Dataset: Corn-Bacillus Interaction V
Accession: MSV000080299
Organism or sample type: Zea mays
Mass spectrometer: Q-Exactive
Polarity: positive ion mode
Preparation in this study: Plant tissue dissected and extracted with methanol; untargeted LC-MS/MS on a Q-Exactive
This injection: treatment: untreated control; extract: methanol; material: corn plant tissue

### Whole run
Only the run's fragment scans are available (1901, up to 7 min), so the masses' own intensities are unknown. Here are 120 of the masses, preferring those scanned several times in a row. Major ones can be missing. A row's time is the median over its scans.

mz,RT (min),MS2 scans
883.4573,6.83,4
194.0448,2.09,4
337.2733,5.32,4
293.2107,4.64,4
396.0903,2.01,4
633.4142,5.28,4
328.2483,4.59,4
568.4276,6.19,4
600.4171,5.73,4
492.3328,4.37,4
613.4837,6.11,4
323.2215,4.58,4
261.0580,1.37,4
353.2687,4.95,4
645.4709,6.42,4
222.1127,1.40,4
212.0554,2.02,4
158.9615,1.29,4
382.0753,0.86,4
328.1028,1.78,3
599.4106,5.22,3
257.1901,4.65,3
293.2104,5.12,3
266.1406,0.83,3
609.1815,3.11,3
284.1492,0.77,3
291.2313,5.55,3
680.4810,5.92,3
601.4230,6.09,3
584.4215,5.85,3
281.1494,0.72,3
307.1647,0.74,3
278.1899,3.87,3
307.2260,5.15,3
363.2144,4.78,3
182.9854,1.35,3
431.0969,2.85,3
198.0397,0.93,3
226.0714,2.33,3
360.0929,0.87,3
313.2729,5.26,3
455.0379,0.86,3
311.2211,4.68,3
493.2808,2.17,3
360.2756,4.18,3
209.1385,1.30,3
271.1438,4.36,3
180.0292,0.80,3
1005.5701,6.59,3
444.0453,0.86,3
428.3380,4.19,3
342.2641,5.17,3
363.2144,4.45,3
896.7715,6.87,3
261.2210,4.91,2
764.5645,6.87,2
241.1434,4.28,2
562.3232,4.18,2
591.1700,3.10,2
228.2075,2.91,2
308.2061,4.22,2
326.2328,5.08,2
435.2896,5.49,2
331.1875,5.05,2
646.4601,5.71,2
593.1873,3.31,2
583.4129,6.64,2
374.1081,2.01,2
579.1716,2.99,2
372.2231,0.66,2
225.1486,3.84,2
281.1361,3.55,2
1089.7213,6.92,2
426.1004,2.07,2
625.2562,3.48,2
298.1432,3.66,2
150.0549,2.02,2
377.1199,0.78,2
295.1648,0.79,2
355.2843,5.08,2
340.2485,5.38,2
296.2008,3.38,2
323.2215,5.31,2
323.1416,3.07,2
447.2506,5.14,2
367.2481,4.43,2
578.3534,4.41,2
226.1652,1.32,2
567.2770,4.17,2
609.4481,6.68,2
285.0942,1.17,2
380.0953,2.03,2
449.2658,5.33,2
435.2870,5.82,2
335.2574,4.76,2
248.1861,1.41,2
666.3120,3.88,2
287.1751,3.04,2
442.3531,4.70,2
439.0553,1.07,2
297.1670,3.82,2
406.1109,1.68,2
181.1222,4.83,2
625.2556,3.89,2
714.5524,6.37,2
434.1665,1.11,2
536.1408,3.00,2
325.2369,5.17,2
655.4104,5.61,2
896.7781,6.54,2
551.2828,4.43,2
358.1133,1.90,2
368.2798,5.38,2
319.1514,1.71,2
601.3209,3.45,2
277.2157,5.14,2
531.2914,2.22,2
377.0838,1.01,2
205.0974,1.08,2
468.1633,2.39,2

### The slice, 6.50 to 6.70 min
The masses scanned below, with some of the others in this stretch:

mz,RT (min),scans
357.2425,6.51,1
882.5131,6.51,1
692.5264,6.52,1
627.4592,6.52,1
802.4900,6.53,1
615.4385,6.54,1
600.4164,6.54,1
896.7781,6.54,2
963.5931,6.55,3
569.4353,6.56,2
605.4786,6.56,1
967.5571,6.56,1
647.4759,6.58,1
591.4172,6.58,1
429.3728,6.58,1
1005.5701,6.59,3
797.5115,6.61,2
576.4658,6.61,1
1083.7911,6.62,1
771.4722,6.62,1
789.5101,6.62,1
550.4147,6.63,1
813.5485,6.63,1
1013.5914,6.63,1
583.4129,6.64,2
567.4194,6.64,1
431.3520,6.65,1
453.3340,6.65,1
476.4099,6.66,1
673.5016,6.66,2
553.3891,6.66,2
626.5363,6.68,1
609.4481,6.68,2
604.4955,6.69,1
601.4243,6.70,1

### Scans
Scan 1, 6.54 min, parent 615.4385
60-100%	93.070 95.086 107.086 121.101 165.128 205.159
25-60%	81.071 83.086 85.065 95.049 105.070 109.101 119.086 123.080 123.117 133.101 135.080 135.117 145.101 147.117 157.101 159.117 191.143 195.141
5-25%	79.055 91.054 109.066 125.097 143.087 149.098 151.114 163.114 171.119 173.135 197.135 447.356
Fragments with one fitting formula: 159.117 C12H15+, 157.101 C12H13+, 147.117 C11H15+, 145.101 C11H13+, 135.117 C10H15+, 133.101 C10H13+, 123.117 C9H15+, 119.086 C9H11+, 109.101 C8H13+, 107.086 C8H11+, 105.070 C8H9+, 95.086 C7H11+, 93.070 C7H9+, 91.054 C7H7+, 83.086 C6H11+, 81.071 C6H9+, 79.055 C6H7+. Possible markers: 91.054 (benzyl or tropylium). Formula candidates: C34H64O7P+ 0.49; C41H59O4+ 0.15. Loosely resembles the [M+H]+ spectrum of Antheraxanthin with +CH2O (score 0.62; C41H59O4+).

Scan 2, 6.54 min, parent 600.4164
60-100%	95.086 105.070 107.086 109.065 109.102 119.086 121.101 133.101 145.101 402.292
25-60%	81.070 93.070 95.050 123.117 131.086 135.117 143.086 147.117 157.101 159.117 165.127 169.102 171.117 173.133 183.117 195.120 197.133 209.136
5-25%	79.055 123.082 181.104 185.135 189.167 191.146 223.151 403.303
Fragments with one fitting formula: 173.133 C13H17+, 171.117 C13H15+, 169.102 C13H13+, 159.117 C12H15+, 157.101 C12H13+, 147.117 C11H15+, 145.101 C11H13+, 143.086 C11H11+, 135.117 C10H15+, 133.101 C10H13+, 131.086 C10H11+, 123.117 C9H15+, 119.086 C9H11+, 107.086 C8H11+, 105.070 C8H9+, 95.086 C7H11+, 95.050 C6H7O+, 93.070 C7H9+, 81.070 C6H9+, 79.055 C6H7+.

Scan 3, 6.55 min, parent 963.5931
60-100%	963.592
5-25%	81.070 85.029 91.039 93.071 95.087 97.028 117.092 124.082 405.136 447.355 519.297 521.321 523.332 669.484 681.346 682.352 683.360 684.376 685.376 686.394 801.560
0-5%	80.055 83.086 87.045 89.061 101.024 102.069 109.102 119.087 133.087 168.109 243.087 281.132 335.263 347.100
Fragments with one fitting formula: 109.102 C8H13+, 101.024 C4H5O3+, 95.087 C7H11+, 93.071 C7H9+, 91.039 C3H7O3+, 89.061 C4H9O2+, 87.045 C4H7O2+, 85.029 C4H5O2+, 83.086 C6H11+, 81.070 C6H9+. Possible markers: 89.061 (polyethylene glycol unit).

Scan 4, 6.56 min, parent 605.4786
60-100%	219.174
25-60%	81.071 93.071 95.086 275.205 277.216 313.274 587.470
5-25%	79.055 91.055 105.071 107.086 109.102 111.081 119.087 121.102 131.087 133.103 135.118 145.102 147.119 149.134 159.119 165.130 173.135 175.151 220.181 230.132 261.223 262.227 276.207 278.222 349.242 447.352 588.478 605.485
Best ion formula, uncertain: C37H65O6+.
Assigned peaks:
- 587.470 C37H63O5+ (loss of H2O)
- 313.274 C19H37O3+
- 277.216 C18H29O2+
- 230.132 C15H18O2+•
- 220.181 C15H24O+•
- 219.174 C15H23O+
- 119.087 C9H11+
- 111.081 C7H11O+
- 107.086 C8H11+
- 105.071 C8H9+
- 95.086 C7H11+
- 91.055 C7H7+
- 81.071 C6H9+
- 79.055 C6H7+

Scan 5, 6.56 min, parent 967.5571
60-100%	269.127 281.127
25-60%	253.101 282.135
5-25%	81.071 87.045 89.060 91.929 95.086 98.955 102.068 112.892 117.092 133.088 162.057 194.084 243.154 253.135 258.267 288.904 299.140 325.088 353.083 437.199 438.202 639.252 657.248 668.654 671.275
Fragments with one fitting formula: 95.086 C7H11+, 89.060 C4H9O2+, 87.045 C4H7O2+, 81.071 C6H9+.

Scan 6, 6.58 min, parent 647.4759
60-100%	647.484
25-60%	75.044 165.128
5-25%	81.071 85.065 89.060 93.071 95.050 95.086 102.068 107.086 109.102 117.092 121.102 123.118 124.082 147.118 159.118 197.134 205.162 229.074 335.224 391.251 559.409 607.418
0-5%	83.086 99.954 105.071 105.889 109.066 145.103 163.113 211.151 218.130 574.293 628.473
Best ion formula, uncertain: C37H66NaO7+. The selected precursor is its M+2 isotope peak.

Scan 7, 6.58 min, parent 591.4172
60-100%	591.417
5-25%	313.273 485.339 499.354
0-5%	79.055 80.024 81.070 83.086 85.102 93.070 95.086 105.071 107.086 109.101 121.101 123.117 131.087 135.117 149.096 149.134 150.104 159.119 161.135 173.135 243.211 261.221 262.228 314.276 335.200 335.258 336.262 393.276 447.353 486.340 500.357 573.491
Likely formula C40H56O2 ([M+Na]+, ion C40H56NaO2+). This ion alone may not settle the call.
Assigned peaks:
- 591.417 precursor
- 393.276 C25H38NaO2+
- 261.221 C18H29O+
- 243.211 C18H27+
- 149.096 C10H13O+
- 135.117 C10H15+
- 123.117 C9H15+
- 109.101 C8H13+
- 107.086 C8H11+
- 95.086 C7H11+
- 93.070 C7H9+
- 85.102 C6H13+
- 83.086 C6H11+
- 81.070 C6H9+
- 79.055 C6H7+

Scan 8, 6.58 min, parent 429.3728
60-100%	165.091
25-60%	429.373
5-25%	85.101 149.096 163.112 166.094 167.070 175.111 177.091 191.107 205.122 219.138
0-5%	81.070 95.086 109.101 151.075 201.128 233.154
Composition C29H49O2+; not identified further.
Assigned peaks:
- 429.373 precursor
- 219.138 C14H19O2+
- 205.122 C13H17O2+
- 191.107 C12H15O2+
- 177.091 C11H13O2+
- 175.111 C12H15O+
- 165.091 C10H13O2+
- 163.112 C11H15O+
- 149.096 C10H13O+
- 109.101 C8H13+
- 95.086 C7H11+
- 85.101 C6H13+
- 81.070 C6H9+

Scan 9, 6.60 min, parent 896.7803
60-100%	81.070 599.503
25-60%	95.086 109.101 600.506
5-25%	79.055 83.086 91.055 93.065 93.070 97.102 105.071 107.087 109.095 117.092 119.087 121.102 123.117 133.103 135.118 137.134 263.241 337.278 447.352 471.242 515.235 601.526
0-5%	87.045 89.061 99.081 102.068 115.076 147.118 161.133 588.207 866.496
Fragments with one fitting formula: 135.118 C10H15+, 123.117 C9H15+, 109.101 C8H13+, 105.071 C8H9+, 97.102 C7H13+, 95.086 C7H11+, 93.070 C7H9+, 91.055 C7H7+, 83.086 C6H11+, 81.070 C6H9+, 79.055 C6H7+.

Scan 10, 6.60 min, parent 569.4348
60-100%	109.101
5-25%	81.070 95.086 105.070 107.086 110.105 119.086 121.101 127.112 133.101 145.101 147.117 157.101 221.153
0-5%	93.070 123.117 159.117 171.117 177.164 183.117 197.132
Comes out with scan 7, and the two masses fit one molecule, C40H56O2, as [M+Na]+ there and [M+H]+ here. That would make the ion C40H57O2+.
Assigned peaks:
- 221.153 C14H21O2+
- 177.164 C13H21+
- 157.101 C12H13+
- 147.117 C11H15+
- 145.101 C11H13+
- 133.101 C10H13+
- 127.112 C8H15O+
- 119.086 C9H11+
- 109.101 C8H13+
- 107.086 C8H11+
- 105.070 C8H9+
- 95.086 C7H11+
- 93.070 C7H9+
- 81.070 C6H9+

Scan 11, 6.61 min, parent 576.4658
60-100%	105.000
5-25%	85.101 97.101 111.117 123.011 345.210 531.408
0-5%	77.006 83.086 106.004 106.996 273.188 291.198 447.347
Likely formula C32H62O5S ([M+NH4]+, ion C32H66NO5S+).
Assigned peaks:
- 531.408 C30H59O5S+ (loss of C2H7N)
- 291.198 C15H31O3S+
- 273.188 C15H29O2S+
- 123.011 C3H7O3S+
- 111.117 C8H15+
- 105.000 C3H5O2S+
- 97.101 C7H13+
- 85.101 C6H13+
- 83.086 C6H11+
- 77.006 C2H5OS+

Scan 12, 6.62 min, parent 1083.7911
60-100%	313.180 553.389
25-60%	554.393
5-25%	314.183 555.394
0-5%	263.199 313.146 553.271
Best ion formula, uncertain: C60H116NaO10S2+. This ion alone may not settle the call. Some main peaks are unassigned, so the spectrum may be mixed.

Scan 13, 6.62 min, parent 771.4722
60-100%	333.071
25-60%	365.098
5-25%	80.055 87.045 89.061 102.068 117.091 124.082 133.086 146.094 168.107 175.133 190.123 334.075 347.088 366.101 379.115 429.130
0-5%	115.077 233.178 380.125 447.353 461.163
Fragments with one fitting formula: 133.086 C6H13O3+, 89.061 C4H9O2+, 87.045 C4H7O2+.

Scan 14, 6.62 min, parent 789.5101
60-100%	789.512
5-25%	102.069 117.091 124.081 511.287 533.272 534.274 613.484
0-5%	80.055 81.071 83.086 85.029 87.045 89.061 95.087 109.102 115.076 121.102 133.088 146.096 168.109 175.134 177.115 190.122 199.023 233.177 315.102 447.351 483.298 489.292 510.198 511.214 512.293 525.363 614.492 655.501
Fragments with one fitting formula: 146.096 C10H12N+, 115.076 C6H11O2+, 89.061 C4H9O2+, 87.045 C4H7O2+, 85.029 C4H5O2+, 83.086 C6H11+, 81.071 C6H9+. Possible markers: 89.061 (polyethylene glycol unit).

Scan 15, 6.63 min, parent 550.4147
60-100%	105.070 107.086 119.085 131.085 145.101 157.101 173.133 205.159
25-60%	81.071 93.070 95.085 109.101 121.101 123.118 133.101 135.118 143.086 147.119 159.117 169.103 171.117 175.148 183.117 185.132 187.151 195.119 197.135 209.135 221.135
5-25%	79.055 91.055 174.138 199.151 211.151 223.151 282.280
Fragments with one fitting formula: 173.133 C13H17+, 171.117 C13H15+, 159.117 C12H15+, 157.101 C12H13+, 145.101 C11H13+, 143.086 C11H11+, 133.101 C10H13+, 131.085 C10H11+, 119.085 C9H11+, 109.101 C8H13+, 107.086 C8H11+, 105.070 C8H9+, 95.085 C7H11+, 93.070 C7H9+, 91.055 C7H7+, 81.071 C6H9+, 79.055 C6H7+. Formula candidates: C29H60NO6S+ 0.08.

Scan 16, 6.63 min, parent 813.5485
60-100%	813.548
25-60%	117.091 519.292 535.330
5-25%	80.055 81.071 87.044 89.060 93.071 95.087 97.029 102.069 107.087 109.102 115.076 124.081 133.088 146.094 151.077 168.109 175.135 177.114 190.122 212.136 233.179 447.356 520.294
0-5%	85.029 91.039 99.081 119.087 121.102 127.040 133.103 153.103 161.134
Fragments with one fitting formula: 153.103 C8H13N2O+, 119.087 C9H11+, 115.076 C6H11O2+, 99.081 C6H11O+, 97.029 C5H5O2+, 95.087 C7H11+, 93.071 C7H9+, 91.039 C3H7O3+, 89.060 C4H9O2+, 87.044 C4H7O2+, 85.029 C4H5O2+, 81.071 C6H9+. Possible markers: 89.060 (polyethylene glycol unit).

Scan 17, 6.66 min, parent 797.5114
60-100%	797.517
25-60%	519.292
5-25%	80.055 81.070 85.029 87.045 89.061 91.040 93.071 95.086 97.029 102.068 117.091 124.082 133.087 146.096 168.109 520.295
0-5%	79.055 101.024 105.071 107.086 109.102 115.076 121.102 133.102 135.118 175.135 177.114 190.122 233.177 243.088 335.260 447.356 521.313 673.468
Fragments with one fitting formula: 109.102 C8H13+, 107.086 C8H11+, 97.029 C5H5O2+, 95.086 C7H11+, 93.071 C7H9+, 91.040 C3H7O3+, 89.061 C4H9O2+, 87.045 C4H7O2+, 85.029 C4H5O2+, 81.070 C6H9+, 79.055 C6H7+.

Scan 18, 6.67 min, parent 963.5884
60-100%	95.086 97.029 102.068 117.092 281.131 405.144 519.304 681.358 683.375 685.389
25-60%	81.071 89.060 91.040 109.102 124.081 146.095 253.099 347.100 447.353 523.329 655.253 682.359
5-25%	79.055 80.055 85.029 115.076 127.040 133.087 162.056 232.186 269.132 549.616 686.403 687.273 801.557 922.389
Fragments with one fitting formula: 115.076 C6H11O2+, 109.102 C8H13+, 97.029 C5H5O2+, 95.086 C7H11+, 91.040 C3H7O3+, 89.060 C4H9O2+, 85.029 C4H5O2+, 81.071 C6H9+, 79.055 C6H7+. Possible markers: 89.060 (polyethylene glycol unit).

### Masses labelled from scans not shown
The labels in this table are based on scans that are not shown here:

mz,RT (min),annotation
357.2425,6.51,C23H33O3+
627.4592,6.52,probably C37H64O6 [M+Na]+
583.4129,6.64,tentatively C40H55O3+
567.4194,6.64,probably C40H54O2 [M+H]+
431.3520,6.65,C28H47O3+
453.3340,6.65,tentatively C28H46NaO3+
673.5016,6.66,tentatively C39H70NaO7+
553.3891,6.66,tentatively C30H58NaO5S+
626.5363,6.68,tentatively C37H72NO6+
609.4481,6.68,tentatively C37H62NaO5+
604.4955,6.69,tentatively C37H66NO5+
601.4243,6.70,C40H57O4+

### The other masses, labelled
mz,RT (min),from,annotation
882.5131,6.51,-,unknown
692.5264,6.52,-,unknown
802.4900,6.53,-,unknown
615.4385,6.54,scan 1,unknown
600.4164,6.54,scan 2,unknown
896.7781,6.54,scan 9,unknown
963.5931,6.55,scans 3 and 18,unknown
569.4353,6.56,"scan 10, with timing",probably [M+H]+ of the molecule that gives 591.4172 (C40H56O2)
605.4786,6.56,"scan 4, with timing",probably [M+H]+ of the molecule that gives 627.4592 (C37H64O6)
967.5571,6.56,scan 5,unknown
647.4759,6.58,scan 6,perhaps an isotope peak of C37H66NaO7+
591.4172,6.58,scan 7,probably C40H56O2 [M+Na]+
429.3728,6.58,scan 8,C29H49O2+
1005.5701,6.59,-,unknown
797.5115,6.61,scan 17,unknown
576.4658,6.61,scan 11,probably C32H62O5S [M+NH4]+
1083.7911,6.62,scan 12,tentatively C60H116NaO10S2+ (the spectrum may be mixed)
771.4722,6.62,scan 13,unknown
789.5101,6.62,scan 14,unknown
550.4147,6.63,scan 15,unknown
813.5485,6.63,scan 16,unknown
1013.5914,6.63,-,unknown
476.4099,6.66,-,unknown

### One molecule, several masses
- At 6.52 min, 2 masses probably come from one molecule, C37H64O6: 627.4592 [M+Na]+ and 605.4786 [M+H]+.
- At 6.58 min, 2 masses probably come from one molecule, C40H56O2: 591.4172 [M+Na]+ and 569.4353 [M+H]+.